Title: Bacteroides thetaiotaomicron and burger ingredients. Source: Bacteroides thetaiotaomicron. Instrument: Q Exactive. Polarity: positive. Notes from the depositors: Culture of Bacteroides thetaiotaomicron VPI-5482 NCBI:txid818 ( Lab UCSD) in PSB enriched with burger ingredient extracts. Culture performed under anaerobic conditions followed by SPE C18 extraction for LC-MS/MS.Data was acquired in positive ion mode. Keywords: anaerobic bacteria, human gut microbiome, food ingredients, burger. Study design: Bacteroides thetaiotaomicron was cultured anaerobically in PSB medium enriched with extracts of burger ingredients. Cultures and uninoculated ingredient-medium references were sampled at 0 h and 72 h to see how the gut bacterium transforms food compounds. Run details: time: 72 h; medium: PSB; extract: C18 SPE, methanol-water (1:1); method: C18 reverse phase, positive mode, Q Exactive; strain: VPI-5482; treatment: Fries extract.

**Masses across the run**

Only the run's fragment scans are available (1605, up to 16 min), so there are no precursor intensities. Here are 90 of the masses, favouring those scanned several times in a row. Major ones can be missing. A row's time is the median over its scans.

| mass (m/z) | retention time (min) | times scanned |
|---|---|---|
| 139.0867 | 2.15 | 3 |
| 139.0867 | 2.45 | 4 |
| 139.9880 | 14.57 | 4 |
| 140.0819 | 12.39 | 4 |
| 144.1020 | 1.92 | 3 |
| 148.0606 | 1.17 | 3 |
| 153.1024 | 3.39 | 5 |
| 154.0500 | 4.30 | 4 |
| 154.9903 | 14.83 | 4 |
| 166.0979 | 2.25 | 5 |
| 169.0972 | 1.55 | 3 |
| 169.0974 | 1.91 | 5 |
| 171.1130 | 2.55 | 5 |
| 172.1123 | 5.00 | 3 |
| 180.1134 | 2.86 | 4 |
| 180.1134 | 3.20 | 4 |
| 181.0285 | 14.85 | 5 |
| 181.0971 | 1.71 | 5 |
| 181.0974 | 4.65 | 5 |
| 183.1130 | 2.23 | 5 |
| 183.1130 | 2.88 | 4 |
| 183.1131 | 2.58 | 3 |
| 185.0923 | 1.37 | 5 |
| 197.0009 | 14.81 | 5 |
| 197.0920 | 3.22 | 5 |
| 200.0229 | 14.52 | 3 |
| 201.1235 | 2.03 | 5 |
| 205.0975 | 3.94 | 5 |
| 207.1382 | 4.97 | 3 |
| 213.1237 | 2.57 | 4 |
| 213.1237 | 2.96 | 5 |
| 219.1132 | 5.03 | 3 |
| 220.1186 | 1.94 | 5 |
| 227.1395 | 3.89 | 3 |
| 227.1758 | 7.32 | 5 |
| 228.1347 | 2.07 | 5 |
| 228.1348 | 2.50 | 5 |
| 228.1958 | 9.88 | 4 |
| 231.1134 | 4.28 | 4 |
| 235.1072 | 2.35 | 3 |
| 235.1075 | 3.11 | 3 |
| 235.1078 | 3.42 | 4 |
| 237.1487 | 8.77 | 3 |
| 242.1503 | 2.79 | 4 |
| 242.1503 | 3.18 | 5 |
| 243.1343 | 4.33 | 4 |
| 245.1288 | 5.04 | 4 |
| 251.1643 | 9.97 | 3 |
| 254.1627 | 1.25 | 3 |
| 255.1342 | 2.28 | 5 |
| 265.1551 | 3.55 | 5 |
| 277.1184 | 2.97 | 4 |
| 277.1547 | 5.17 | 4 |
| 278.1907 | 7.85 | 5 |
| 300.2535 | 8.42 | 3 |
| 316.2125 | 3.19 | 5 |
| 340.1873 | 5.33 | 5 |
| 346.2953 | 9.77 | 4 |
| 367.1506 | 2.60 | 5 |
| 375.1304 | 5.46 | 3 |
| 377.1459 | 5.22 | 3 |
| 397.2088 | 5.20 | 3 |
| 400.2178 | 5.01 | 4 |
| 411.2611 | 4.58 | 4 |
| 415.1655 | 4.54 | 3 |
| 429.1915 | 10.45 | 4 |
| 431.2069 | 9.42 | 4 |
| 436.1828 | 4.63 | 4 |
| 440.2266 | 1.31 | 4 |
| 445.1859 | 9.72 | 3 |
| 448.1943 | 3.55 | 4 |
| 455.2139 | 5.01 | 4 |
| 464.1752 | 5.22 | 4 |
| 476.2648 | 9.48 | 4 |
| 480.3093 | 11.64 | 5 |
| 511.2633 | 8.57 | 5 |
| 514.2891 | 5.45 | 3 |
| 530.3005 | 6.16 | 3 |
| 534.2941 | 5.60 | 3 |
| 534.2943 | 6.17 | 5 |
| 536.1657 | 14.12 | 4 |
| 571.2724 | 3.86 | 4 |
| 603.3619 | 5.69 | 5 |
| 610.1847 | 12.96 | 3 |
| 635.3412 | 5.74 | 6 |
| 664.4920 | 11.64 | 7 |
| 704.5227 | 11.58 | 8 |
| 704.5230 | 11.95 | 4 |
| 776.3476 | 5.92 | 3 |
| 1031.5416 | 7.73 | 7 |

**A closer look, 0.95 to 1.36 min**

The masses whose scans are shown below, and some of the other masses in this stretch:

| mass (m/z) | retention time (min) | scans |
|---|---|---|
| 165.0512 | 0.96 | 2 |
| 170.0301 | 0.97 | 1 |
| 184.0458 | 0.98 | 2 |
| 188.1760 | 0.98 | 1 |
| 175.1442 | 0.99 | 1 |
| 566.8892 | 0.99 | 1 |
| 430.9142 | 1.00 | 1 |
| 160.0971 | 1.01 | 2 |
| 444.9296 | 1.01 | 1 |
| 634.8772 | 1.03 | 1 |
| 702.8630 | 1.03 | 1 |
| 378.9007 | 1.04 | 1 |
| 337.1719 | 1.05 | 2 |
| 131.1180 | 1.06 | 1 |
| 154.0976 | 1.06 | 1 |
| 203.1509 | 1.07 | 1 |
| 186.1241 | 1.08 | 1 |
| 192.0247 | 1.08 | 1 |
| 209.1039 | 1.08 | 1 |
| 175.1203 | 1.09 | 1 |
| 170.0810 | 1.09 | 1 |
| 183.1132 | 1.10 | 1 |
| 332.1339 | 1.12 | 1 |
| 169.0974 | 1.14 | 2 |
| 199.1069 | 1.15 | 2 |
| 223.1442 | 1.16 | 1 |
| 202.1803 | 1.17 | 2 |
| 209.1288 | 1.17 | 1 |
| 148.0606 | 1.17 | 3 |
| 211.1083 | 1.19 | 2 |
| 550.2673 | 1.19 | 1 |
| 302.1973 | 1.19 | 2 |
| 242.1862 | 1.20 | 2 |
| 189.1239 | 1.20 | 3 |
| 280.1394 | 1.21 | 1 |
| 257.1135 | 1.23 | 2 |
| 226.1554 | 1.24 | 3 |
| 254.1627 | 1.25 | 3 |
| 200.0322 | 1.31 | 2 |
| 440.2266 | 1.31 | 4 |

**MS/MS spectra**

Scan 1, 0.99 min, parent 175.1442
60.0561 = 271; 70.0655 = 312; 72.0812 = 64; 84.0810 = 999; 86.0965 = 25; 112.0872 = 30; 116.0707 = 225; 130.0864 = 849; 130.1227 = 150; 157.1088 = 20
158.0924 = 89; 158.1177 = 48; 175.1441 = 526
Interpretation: The ion is C8H19N2O2+. Confidence 1.00. Class: Carboxylic acids and derivatives.
Peaks: 70.0655 C4H8N+; 72.0812 C4H10N+; 84.0810 C5H10N+ (C3H9NO2 lost); 116.0707 C5H10NO2+ (C3H9N lost); 130.0864 C6H12NO2+ (C2H7N lost); 130.1227 C7H16NO+ (CH3NO lost); 158.1177 C8H16NO2+ (NH3 lost); 175.1441 precursor

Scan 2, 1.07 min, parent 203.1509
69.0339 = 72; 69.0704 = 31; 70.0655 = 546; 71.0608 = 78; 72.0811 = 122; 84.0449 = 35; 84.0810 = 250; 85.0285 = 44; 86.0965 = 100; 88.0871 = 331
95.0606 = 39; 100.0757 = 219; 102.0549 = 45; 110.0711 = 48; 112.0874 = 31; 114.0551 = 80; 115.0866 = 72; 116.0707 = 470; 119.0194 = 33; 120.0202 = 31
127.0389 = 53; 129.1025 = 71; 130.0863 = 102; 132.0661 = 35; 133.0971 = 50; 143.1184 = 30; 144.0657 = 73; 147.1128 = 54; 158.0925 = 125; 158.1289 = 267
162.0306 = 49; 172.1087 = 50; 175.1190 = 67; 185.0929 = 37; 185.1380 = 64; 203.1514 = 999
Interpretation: C8H19N4O2+; most likely C8H18N4O2 as [M+H]+. No structure assigned. Confidence 0.94.
Possible structures for C8H18N4O2 [M+H]+ (probability): Symmetric dimethylarginine, CN=C(NC)NCCCC(N)C(=O)O: 0.20; not listed: 0.80
Peaks: 69.0339 C4H5O+; 69.0704 C5H9+; 70.0655 C4H8N+; 71.0608 C3H7N2+; 72.0811 C4H10N+; 84.0449 C4H6NO+; 84.0810 C5H10N+; 85.0285 C4H5O2+; 86.0965 C5H12N+; 88.0871 C3H10N3+; 95.0606 C5H7N2+; 100.0757 C5H10NO+; 102.0549 C4H8NO2+; 110.0711 C5H8N3+; 112.0874 C5H10N3+ (C3H9NO2 lost); 114.0551 C5H8NO2+ (C3H11N3 lost); 115.0866 C5H11N2O+ (C3H8N2O lost); 116.0707 C5H10NO2+ (C3H9N3 lost); 129.1025 C6H13N2O+ (C2H6N2O lost); 130.0863 C6H12NO2+ (C2H7N3 lost); 133.0971 C5H13N2O2+ (C3H6N2 lost); 143.1184 C7H15N2O+ (CH4N2O lost); 147.1128 C6H15N2O2+ (C2H4N2 lost); 158.0925 C6H12N3O2+ (C2H7N lost); 158.1289 C7H16N3O+ (CH3NO lost); 172.1087 C7H14N3O2+ (CH5N lost); 175.1190 C6H15N4O2+ (C2H4 lost); 203.1514 precursor

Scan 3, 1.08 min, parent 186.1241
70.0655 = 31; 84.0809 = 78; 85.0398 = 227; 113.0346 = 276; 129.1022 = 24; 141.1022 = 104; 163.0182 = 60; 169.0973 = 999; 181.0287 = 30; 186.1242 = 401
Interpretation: The ion is C8H16N3O2+. Confidence 0.99. Class: Carboxylic acids and derivatives.
Possible structures for C8H15N3O2 [M+H]+ (probability): NCCCCC1NC(=O)CNC1=O: 0.34; not listed: 0.66
Peaks: 84.0809 C5H10N+; 85.0398 C3H5N2O+; 113.0346 C4H5N2O2+ (C4H11N lost); 141.1022 C7H13N2O+ (CH3NO lost); 169.0973 C8H13N2O2+ (NH3 lost); 186.1242 precursor

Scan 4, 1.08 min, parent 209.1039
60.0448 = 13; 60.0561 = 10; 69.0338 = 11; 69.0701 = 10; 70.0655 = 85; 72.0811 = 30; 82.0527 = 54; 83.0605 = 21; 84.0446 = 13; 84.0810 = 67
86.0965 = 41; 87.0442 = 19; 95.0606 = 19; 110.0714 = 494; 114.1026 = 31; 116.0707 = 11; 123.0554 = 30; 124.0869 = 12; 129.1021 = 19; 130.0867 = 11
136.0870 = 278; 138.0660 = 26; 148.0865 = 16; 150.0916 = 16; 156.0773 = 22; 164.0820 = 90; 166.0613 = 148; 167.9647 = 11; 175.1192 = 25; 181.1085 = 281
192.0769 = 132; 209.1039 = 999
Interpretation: The ion is C9H13N4O2+. Confidence 1.00.
Peaks: 70.0655 C4H8N+; 72.0811 C4H10N+; 83.0605 C4H7N2+; 84.0810 C5H10N+; 110.0714 C5H8N3+ (C4H5NO2 lost); 123.0554 C6H7N2O+ (C3H6N2O lost); 136.0870 C7H10N3+ (C2H3NO2 lost); 138.0660 C6H8N3O+ (C3H5NO lost); 156.0773 C6H10N3O2+ (C3H3N lost); 164.0820 C8H10N3O+ (CH3NO lost); 166.0613 C7H8N3O2+ (C2H5N lost); 181.1085 C8H13N4O+ (CO lost); 192.0769 C9H10N3O2+ (NH3 lost); 209.1039 precursor

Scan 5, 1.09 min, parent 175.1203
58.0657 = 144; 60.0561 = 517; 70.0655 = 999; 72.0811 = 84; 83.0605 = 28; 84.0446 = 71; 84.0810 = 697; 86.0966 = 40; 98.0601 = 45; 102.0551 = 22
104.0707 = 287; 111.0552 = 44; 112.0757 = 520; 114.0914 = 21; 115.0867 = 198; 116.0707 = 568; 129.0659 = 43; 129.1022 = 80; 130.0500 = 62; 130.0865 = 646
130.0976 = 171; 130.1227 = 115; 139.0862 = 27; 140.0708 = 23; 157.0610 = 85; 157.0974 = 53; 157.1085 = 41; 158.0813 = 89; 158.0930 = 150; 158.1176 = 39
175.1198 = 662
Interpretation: Precursor loses NH3 to 158.0930. Low-mass fragments fit 130.1227 C7H16NO+, 130.0976 C5H12N3O+, 130.0865 C6H12NO2+, 129.1022 C6H13N2O+, 116.0707 C5H10NO2+, 115.0867 C5H11N2O+, 104.0707 C4H10NO2+, 84.0810 C5H10N+, 84.0446 C4H6NO+, 72.0811 C4H10N+, 70.0655 C4H8N+, 58.0657 C3H8N+. Often a marker: 84.0810 (lysine or pipecolate immonium), 70.0655 (proline immonium); isomers are possible. No formula scored well. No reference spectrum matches.

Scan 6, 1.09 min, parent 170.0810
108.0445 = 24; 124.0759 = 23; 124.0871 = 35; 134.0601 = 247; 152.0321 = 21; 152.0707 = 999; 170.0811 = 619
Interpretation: Likely pyridoxine, Cc1ncc(CO)c(CO)c1O (C8H11NO3, [M+H]+). Confidence 0.79. Class: Pyridines and derivatives.
Possible structures for C8H11NO3 [M+H]+ (probability): pyridoxine, Cc1ncc(CO)c(CO)c1O: 0.79; not listed: 0.21
Peaks: 134.0601 C8H8NO+ (2 H2O lost); 152.0707 C8H10NO2+ (H2O lost); 170.0811 precursor

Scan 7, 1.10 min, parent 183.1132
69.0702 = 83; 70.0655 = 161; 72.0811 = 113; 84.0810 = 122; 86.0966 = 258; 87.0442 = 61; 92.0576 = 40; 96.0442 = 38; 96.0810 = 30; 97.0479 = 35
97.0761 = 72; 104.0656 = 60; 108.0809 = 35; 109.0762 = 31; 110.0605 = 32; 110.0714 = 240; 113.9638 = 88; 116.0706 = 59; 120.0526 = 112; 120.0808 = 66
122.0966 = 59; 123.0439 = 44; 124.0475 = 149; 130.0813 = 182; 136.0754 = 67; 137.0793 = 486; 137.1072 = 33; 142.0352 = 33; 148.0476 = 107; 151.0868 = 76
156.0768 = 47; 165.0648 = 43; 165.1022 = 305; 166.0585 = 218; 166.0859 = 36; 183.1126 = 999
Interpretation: Tentative composition C9H15N2O2+. May be an in-source fragment.

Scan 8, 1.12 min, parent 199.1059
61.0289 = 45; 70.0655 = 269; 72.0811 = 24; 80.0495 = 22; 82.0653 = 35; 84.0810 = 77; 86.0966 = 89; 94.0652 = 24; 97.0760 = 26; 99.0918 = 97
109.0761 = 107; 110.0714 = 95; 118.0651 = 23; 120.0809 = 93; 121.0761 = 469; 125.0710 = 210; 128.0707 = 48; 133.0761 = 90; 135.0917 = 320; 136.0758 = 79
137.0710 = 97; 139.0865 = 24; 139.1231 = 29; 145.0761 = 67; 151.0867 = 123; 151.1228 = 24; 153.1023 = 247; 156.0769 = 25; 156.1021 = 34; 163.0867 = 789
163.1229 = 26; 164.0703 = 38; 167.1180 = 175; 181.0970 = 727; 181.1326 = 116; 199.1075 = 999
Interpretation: Low-mass fragments fit 167.1180 C9H15N2O+, 153.1023 C8H13N2O+, 151.0867 C8H11N2O+, 137.0710 C7H9N2O+, 136.0758 C8H10NO+, 135.0917 C8H11N2+, 128.0707 C6H10NO2+, 125.0710 C6H9N2O+, 121.0761 C7H9N2+, 120.0809 C8H10N+, 109.0761 C6H9N2+, 99.0918 C5H11N2+, 86.0966 C5H12N+, 84.0810 C5H10N+, 70.0655 C4H8N+, 61.0289 C2H5O2+. Often a marker: 70.0655 (proline immonium); isomers are possible. No formula scored well. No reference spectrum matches.

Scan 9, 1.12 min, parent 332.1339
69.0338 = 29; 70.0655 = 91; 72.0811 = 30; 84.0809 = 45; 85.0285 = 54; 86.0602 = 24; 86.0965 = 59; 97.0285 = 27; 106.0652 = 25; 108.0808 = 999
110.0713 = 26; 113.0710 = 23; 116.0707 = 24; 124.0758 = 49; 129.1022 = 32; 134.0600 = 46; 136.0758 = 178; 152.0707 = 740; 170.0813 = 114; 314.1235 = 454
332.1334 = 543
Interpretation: The ion is C14H22NO8+. Confidence 1.00.
Peaks: 70.0655 C4H8N+; 84.0809 C5H10N+; 85.0285 C4H5O2+; 86.0965 C5H12N+; 108.0808 C7H10N+; 124.0758 C7H10NO+; 134.0600 C8H8NO+; 136.0758 C8H10NO+; 152.0707 C8H10NO2+; 170.0813 C8H12NO3+; 314.1235 C14H20NO7+ (H2O lost); 332.1334 precursor

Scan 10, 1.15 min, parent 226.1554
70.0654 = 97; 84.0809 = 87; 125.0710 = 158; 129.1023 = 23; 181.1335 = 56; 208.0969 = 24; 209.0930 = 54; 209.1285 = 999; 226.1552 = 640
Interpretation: C11H20N3O2+; most likely C11H19N3O2 as [M+H]+. No structure assigned. Confidence 0.81.
Peaks: 70.0654 C4H8N+; 84.0809 C5H10N+; 125.0710 C6H9N2O+; 181.1335 C10H17N2O+ (CH3NO lost); 209.1285 C11H17N2O2+ (NH3 lost); 226.1552 precursor

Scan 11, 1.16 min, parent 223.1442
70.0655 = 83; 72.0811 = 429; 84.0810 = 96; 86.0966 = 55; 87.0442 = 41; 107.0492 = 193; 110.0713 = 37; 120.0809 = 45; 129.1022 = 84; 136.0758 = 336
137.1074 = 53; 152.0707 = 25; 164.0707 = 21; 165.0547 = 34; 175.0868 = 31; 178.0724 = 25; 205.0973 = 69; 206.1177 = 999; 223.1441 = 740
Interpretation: The ion is C12H19N2O2+. Confidence 0.99.
Peaks: 70.0655 C4H8N+; 72.0811 C4H10N+; 84.0810 C5H10N+; 86.0966 C5H12N+; 87.0442 C4H7O2+; 107.0492 C7H7O+; 120.0809 C8H10N+; 129.1022 C6H13N2O+ (C6H6O lost); 136.0758 C8H10NO+ (C4H9NO lost); 137.1074 C8H13N2+ (C4H6O2 lost); 206.1177 C12H16NO2+ (NH3 lost); 223.1441 precursor

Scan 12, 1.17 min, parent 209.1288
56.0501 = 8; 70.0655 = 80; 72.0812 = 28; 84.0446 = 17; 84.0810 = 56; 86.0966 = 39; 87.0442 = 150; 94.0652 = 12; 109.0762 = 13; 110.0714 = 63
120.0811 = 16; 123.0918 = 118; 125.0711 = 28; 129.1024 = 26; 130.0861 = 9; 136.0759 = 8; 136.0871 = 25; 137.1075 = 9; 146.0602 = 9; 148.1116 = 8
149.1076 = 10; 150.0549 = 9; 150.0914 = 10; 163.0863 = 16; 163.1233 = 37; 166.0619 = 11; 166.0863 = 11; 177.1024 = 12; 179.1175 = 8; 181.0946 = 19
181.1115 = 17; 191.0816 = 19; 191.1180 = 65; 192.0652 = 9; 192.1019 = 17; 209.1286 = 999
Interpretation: Comes out with scan 10, and the two masses fit one molecule, C11H19N3O2, as [M+H]+ there and [M+H-NH3]+ here. The ion is then C11H17N2O2+.
Peaks: 56.0501 C3H6N+; 70.0655 C4H8N+; 72.0812 C4H10N+; 84.0446 C4H6NO+; 84.0810 C5H10N+; 86.0966 C5H12N+; 87.0442 C4H7O2+; 94.0652 C6H8N+; 109.0762 C6H9N2+; 120.0811 C8H10N+ (C3H7NO2 lost); 123.0918 C7H11N2+ (C4H6O2 lost); 125.0711 C6H9N2O+ (C5H8O lost); 129.1024 C6H13N2O+ (C5H4O lost); 130.0861 C6H12NO2+ (C5H5N lost); 136.0759 C8H10NO+ (C3H7NO lost); 137.1075 C8H13N2+ (C3H4O2 lost); 146.0602 C9H8NO+; 148.1116 C10H14N+ (CH3NO2 lost); 149.1076 C9H13N2+ (C2H4O2 lost); 150.0549 C8H8NO2+ (C3H9N lost); 150.0914 C9H12NO+ (C2H5NO lost); 163.0863 C9H11N2O+ (C2H6O lost); 163.1233 C10H15N2+ (CH2O2 lost); 166.0863 C9H12NO2+ (C2H5N lost); 177.1024 C10H13N2O+ (CH4O lost); 179.1175 C10H15N2O+ (CH2O lost); 191.1180 C11H15N2O+ (H2O lost); 192.1019 C11H14NO2+ (NH3 lost); 209.1286 precursor

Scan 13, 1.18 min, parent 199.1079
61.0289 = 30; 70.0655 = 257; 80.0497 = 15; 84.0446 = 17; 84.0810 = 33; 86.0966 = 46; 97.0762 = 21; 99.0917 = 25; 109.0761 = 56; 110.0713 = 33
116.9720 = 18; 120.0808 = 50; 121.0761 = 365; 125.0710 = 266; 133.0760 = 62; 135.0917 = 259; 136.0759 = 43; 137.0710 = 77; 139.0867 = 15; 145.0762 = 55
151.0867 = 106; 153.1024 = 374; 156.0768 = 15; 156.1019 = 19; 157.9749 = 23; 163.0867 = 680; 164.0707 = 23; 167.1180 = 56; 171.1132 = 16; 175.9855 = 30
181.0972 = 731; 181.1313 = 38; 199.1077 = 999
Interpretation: C9H15N2O3+; most likely C9H14N2O3 as [M+H]+. No structure assigned. Confidence 0.96.
Possible structures for C9H14N2O3 [M+H]+ (probability): 2-Methyl-3-(2',3',4'-trihydroxybutyl)pyrazine, Cc1nccnc1CC(O)C(O)CO: 0.26; 4-(6-methylpyrazin-2-yl)butane-1,2,3-triol, Cc1cncc(CC(O)C(O)CO)n1: 0.22; not listed: 0.52
Peaks: 61.0289 C2H5O2+; 70.0655 C4H8N+; 84.0810 C5H10N+; 86.0966 C5H12N+; 109.0761 C6H9N2+ (C3H6O3 lost); 120.0808 C8H10N+ (CH5NO3 lost); 121.0761 C7H9N2+ (C2H6O3 lost); 125.0710 C6H9N2O+ (C3H6O2 lost); 133.0760 C8H9N2+; 135.0917 C8H11N2+ (CH2O2 + H2O lost); 136.0759 C8H10NO+ (CH5NO2 lost); 137.0710 C7H9N2O+ (C2H6O2 lost); 145.0762 C9H9N2+ (3 H2O lost); 151.0867 C8H11N2O+ (CH4O2 lost); 153.1024 C8H13N2O+ (CH2O2 lost); 163.0867 C9H11N2O+ (2 H2O lost); 181.0972 C9H13N2O2+ (H2O lost); 199.1077 precursor

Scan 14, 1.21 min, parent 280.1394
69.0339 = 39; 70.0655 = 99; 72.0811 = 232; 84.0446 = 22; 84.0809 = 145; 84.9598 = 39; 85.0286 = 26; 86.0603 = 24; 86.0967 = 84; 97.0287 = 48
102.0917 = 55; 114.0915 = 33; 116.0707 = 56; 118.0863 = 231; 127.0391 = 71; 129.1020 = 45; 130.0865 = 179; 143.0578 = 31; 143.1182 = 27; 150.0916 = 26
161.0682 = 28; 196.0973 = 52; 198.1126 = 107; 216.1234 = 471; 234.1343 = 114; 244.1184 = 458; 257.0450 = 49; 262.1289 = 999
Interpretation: Level 3: related to the [M+H]+ ion of a known compound, CC(C)(C)C(N)C(=O)OCC(=O)C(O)C(O)C(O)CO, with -CH2 (-14.0157 Da). Formula C11H21NO7, [M+H]+. The scaffold is a hypothesis.
Peaks: 70.0655 C4H8N+; 72.0811 C4H10N+; 84.0809 C5H10N+; 85.0286 C4H5O2+; 86.0967 C5H12N+; 97.0287 C5H5O2+; 102.0917 C5H12NO+; 114.0915 C6H12NO+; 118.0863 C5H12NO2+; 130.0865 C6H12NO2+; 150.0916 C9H12NO+; 196.0973 C10H14NO3+; 198.1126 C10H16NO3+; 216.1234 C10H18NO4+ (CH2O2 + H2O lost); 234.1343 C10H20NO5+ (CH2O2 lost); 244.1184 C11H18NO5+ (2 H2O lost); 262.1289 C11H20NO6+ (H2O lost)

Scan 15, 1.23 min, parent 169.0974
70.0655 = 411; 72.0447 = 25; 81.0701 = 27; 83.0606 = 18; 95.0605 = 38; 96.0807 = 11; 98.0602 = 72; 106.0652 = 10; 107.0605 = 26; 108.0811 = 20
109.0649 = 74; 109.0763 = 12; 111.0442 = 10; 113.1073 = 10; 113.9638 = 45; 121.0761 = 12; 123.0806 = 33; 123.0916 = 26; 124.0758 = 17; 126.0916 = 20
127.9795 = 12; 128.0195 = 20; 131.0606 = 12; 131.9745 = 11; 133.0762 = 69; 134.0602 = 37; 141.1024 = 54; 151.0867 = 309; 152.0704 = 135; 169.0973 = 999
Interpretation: Tentatively Cyclo(-Ala-Pro), CC1N=C(O)C2CCCN2C1=O (C8H12N2O2, [M+H]+). Confidence 0.53.
Possible structures for C8H12N2O2 [M+H]+ (probability): Cyclo(-Ala-Pro), CC1N=C(O)C2CCCN2C1=O: 0.53; N-ethenyl-N-[2-[ethenyl(formyl)amino]ethyl]formamide, C=CN(C=O)CCN(C=C)C=O: 0.03; 3-[2-[[(Z)-3-oxoprop-1-enyl]amino]ethylamino]prop-2-enal, O=CC=CNCCNC=CC=O: 0.03; not listed: 0.41
Peaks: 70.0655 C4H8N+ (C4H5NO2 lost); 72.0447 C3H6NO+ (C5H7NO lost); 81.0701 C6H9+ (C2H4N2O2 lost); 83.0606 C4H7N2+ (C4H6O2 lost); 95.0605 C5H7N2+ (C3H6O2 lost); 98.0602 C5H8NO+ (C3H5NO lost); 107.0605 C6H7N2+ (C2H6O2 lost); 108.0811 C7H10N+ (CH3NO2 lost); 109.0649 C7H9O+ (CH4N2O lost); 123.0916 C7H11N2+ (CH2O2 lost); 124.0758 C7H10NO+ (CH3NO lost); 126.0916 C7H12NO+ (HNCO lost); 133.0762 C8H9N2+ (2 H2O lost); 134.0602 C8H8NO+ (H2O + NH3 lost); 141.1024 C7H13N2O+ (CO lost); 151.0867 C8H11N2O+ (H2O lost); 152.0704 C8H10NO2+ (NH3 lost); 169.0973 precursor

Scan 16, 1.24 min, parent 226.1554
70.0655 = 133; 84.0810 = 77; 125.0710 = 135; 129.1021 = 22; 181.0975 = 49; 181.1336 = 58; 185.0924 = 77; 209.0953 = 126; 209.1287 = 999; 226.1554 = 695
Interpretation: C11H20N3O2+; most likely C11H19N3O2 as [M+H]+. No structure assigned. Confidence 0.80.
Peaks: 70.0655 C4H8N+; 84.0810 C5H10N+; 125.0710 C6H9N2O+; 181.0975 C9H13N2O2+ (C2H7N lost); 181.1336 C10H17N2O+ (CH3NO lost); 209.1287 C11H17N2O2+ (NH3 lost); 226.1554 precursor

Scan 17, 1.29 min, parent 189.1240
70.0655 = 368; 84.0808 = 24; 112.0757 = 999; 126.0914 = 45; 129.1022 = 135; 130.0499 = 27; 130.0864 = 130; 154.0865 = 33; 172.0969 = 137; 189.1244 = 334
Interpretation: C8H17N2O3+; most likely C8H16N2O3 as [M+H]+. No structure assigned. Confidence 0.96.
Possible structures for C8H16N2O3 [M+H]+ (probability): CC(=O)NCCCC(N)CC(=O)O: 0.30; N-alpha-acetyllysine, CC(=O)NC(CCCCN)C(=O)O: 0.11; not listed: 0.59
Peaks: 70.0655 C4H8N+; 112.0757 C6H10NO+ (C2H7NO2 lost); 126.0914 C7H12NO+ (CH5NO2 lost); 129.1022 C6H13N2O+ (C2H4O2 lost); 130.0864 C6H12NO2+ (C2H5NO lost); 172.0969 C8H14NO3+ (NH3 lost); 189.1244 precursor

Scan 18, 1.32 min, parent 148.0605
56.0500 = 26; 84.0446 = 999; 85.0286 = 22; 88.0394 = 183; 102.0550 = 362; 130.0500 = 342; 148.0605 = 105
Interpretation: C5H9NO4, seen as [M+H]+. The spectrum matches glutamic acid, NC(CCC(=O)O)C(=O)O (MSI level 2).
Peaks: 56.0500 C3H6N+ (C2H4O4 lost); 84.0446 C4H6NO+ (CH2O2 + H2O lost); 85.0286 C4H5O2+ (CH5NO2 lost); 102.0550 C4H8NO2+ (CH2O2 lost); 130.0500 C5H8NO3+ (H2O lost); 148.0605 precursor

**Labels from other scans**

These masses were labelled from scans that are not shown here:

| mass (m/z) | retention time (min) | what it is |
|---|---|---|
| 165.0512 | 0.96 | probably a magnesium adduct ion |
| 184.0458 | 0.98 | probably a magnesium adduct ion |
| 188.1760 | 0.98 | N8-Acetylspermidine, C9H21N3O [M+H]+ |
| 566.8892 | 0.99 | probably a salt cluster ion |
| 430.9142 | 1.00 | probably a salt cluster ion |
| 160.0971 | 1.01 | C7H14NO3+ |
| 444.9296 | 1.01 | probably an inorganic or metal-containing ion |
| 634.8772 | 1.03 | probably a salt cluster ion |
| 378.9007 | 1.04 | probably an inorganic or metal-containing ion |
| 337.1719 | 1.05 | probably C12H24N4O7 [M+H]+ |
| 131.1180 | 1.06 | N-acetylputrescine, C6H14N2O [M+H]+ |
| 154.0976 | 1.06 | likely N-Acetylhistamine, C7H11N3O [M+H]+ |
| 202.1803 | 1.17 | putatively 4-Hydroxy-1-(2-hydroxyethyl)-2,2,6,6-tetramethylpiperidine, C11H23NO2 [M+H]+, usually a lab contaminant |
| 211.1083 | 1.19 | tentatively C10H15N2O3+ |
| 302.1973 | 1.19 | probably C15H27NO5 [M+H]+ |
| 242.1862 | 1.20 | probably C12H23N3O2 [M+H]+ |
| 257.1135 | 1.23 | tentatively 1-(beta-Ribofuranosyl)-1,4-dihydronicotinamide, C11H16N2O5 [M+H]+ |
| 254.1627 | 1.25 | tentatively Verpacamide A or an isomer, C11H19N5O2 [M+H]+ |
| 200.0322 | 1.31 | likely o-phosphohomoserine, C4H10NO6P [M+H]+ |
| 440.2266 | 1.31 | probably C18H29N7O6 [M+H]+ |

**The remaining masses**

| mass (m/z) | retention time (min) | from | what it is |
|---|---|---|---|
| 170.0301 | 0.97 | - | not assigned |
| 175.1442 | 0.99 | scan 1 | C8H19N2O2+ |
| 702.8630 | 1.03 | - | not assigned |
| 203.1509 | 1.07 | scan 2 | probably C8H18N4O2 [M+H]+ |
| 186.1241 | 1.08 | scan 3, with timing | probably [M+NH4]+ of the molecule that gives 169.0974 (tentatively Cyclo(-Ala-Pro)) |
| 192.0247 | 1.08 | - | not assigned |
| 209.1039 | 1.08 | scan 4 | C9H13N4O2+ |
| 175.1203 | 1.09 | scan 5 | not assigned |
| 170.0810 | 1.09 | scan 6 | likely pyridoxine, C8H11NO3 [M+H]+ |
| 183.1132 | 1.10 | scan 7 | tentatively C9H15N2O2+ |
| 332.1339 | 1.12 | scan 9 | C14H22NO8+ |
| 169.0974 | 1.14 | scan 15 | tentatively Cyclo(-Ala-Pro), C8H12N2O2 [M+H]+ |
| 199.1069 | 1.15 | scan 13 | probably C9H14N2O3 [M+H]+ |
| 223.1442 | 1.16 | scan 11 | C12H19N2O2+ |
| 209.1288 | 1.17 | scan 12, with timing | probably [M+H-NH3]+ of the molecule that gives 226.1554 (C11H19N3O2) |
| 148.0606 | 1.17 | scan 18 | putatively glutamic acid, C5H9NO4 [M+H]+ |
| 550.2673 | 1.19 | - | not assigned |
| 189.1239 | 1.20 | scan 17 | probably C8H16N2O3 [M+H]+ |
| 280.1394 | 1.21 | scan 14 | probably C11H21NO7 [M+H]+ |
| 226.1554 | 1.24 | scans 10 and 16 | probably C11H19N3O2 [M+H]+ |

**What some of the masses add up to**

- At 1.14 min, 2 masses probably come from one molecule, tentatively Cyclo(-Ala-Pro) (C8H12N2O2): 169.0974 [M+H]+ and 186.1241 [M+NH4]+.
- At 1.24 min, 2 masses probably come from one molecule, C11H19N3O2: 226.1554 [M+H]+ and 209.1288 [M+H-NH3]+.